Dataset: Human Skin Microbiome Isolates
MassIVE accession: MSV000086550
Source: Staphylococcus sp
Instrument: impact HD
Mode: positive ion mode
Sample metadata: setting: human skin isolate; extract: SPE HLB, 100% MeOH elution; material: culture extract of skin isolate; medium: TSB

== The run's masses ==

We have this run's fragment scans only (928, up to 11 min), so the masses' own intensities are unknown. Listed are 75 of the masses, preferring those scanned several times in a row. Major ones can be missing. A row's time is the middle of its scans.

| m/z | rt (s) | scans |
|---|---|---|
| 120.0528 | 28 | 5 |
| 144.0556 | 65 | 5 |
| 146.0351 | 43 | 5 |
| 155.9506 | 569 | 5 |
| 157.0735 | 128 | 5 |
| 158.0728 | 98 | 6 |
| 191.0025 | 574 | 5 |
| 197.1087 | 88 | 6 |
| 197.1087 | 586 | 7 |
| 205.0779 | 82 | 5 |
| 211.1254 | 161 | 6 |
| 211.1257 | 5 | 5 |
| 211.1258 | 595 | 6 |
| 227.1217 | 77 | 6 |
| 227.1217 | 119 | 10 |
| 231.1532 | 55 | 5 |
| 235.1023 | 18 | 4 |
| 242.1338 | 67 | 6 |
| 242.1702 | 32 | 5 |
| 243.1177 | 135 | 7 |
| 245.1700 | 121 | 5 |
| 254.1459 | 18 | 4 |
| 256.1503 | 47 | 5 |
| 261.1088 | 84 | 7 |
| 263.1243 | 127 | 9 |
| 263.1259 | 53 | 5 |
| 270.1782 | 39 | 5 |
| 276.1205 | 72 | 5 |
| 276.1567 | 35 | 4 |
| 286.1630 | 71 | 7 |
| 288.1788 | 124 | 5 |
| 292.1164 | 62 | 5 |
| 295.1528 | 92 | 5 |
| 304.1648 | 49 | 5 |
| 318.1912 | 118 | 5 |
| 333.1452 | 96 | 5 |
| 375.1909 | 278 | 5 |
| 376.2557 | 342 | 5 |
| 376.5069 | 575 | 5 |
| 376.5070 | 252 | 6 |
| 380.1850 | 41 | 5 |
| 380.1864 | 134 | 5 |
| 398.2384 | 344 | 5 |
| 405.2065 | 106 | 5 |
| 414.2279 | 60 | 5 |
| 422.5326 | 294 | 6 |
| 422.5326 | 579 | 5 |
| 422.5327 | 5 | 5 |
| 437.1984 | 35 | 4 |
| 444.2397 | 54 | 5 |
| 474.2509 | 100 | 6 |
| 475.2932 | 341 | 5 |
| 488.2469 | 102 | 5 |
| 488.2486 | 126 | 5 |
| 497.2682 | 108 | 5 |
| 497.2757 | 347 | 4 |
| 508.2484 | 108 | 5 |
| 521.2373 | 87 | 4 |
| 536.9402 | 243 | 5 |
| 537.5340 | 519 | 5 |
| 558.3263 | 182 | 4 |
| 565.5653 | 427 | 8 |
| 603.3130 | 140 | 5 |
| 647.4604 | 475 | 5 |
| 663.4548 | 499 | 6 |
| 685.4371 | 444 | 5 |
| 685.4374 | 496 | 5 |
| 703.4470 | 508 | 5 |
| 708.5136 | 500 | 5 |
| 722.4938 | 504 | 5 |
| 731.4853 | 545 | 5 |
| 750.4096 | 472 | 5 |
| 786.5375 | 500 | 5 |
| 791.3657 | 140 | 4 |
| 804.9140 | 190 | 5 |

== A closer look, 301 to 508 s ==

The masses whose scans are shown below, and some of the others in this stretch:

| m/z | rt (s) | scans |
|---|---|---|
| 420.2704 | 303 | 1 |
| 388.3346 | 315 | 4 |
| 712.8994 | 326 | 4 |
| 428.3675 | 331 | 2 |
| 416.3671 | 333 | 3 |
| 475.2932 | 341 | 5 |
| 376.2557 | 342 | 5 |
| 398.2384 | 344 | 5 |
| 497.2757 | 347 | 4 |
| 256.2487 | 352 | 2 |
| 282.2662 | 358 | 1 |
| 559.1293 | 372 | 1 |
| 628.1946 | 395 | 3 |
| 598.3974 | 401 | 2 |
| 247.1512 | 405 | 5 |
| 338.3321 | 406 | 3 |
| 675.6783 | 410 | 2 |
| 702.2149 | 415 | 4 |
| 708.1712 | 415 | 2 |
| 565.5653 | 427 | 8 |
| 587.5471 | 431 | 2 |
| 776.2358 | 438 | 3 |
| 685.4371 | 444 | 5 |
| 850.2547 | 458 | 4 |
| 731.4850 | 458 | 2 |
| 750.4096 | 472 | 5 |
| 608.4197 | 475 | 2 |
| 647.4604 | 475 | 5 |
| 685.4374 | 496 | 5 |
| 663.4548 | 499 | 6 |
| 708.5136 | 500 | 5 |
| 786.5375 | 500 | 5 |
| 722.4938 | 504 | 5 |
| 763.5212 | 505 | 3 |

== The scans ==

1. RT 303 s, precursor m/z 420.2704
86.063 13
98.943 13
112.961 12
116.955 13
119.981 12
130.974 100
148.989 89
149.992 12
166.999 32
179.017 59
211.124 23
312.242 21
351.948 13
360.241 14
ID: Unknown.

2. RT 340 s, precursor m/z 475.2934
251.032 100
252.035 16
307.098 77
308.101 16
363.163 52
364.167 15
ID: Best ion formula, uncertain: C26H35N8O+. This ion alone may not settle the call. Some main peaks are unassigned, so the spectrum may be mixed.

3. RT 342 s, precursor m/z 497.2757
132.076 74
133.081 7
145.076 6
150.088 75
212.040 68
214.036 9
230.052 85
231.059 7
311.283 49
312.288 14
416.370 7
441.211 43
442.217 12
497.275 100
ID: Best ion formula, uncertain: C26H34N8NaO+. This scan alone may not settle the call.

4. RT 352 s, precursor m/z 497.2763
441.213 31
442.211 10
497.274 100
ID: Best ion formula, uncertain: C27H37N4O5+. This scan alone may not settle the call. Estimated probability 0.70.
Annotated peaks:
- m/z 441.213 C23H29N4O5+ (C4H8 lost)
- m/z 497.274 C27H37N4O5+ precursor

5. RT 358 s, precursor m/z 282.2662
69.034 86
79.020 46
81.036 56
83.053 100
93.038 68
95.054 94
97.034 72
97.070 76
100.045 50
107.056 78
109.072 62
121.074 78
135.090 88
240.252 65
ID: Not annotated.

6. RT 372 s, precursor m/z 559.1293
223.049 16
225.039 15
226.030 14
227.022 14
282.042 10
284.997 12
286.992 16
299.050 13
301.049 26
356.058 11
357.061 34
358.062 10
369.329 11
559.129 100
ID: Best ion formula, uncertain: C26H25ClN6NaO3S+. This scan alone may not settle the call. Estimated probability 0.69.
Possible structures for C26H25ClN6O3S [M+Na]+ (probability):
- N#CCCN(C1CCCC1)S(=O)(=O)c1ccc(Nc2ncc3c(n2)-c2ccc(Cl)cc2NC(=O)C3)cc1: 0.08
- [C-]#[N+]CCN(C1CCCC1)S(=O)(=O)c1ccc(Nc2ncc3c(n2)-c2ccc(Cl)cc2NC(=O)C3)cc1: 0.03
- other: 0.89

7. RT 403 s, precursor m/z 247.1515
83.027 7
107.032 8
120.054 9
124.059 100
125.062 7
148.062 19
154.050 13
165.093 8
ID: No annotation.

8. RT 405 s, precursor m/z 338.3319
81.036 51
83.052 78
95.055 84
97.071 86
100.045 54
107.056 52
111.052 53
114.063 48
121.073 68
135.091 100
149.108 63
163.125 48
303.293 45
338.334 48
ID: Not annotated.

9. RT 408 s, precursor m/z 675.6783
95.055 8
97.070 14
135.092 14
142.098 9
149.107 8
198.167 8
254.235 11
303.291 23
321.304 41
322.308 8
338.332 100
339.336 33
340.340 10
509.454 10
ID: By mass alone: 149.107 C9H13N2+, 142.098 C6H12N3O+, 135.092 C8H11N2+.

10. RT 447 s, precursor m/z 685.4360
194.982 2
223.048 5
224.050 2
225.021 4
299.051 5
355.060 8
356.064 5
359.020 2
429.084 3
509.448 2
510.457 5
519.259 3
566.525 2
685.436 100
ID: Best ion formula, uncertain: C42H63NaO4P+. This ion alone may not settle the call.

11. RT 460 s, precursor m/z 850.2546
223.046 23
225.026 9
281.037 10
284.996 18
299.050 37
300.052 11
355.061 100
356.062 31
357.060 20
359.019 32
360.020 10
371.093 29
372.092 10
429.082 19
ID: Best ion formula, uncertain: C42H44NO18+. This ion alone may not settle the call. Estimated probability 0.78.
Annotated peaks:
- m/z 284.996 C6H7NO12+•
- m/z 357.060 C18H13O8+
- m/z 371.093 C23H15O5+
- m/z 372.092 C15H18NO10+
- m/z 429.082 C21H17O10+

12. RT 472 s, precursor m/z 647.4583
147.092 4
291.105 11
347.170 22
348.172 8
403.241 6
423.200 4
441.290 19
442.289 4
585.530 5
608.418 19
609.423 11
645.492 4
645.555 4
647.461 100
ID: By mass alone: 147.092 C9H11N2+.

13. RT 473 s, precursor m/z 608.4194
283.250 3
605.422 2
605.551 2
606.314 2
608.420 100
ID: Best ion formula, uncertain: C31H64NO6P2+. This scan alone may not settle the call.

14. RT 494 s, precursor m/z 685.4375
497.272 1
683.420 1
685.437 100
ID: Ion formula C42H63NaO4P+; adduct and structure open. This ion alone may not settle the call.

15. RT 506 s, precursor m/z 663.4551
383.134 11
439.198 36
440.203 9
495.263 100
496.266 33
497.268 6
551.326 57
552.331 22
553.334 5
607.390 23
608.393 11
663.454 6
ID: Ion formula C42H64O4P+; adduct and structure open. This scan alone may not settle the call.

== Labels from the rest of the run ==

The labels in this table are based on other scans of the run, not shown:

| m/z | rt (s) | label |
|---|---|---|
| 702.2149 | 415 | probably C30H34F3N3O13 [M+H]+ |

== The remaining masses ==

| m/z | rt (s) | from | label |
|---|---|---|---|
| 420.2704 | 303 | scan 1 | no label |
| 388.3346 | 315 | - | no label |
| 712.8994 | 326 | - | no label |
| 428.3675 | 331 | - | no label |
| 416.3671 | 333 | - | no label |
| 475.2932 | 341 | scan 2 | tentatively C26H35N8O+ (the spectrum may be mixed) |
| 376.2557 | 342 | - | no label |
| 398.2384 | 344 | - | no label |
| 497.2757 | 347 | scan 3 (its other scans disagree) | tentatively C26H34N8NaO+ |
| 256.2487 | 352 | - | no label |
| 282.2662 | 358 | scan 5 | no label |
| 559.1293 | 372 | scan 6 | tentatively C26H25ClN6NaO3S+ |
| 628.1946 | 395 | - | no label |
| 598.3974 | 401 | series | probably a PEG-type polymer or detergent, in a series with steps of C2H4O |
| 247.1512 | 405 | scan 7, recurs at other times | no label (perhaps background, or a peak's tail) |
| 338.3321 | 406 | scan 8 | no label |
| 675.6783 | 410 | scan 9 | no label |
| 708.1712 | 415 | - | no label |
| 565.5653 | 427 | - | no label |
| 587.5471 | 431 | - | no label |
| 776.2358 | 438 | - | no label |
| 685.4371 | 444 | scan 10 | tentatively C42H63NaO4P+ |
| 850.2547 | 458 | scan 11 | tentatively C42H44NO18+ |
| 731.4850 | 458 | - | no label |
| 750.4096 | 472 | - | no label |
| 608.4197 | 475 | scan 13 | tentatively C31H64NO6P2+ |
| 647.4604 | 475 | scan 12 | no label |
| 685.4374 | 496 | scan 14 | probably C42H63NaO4P+ |
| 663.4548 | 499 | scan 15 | probably C42H64O4P+ |
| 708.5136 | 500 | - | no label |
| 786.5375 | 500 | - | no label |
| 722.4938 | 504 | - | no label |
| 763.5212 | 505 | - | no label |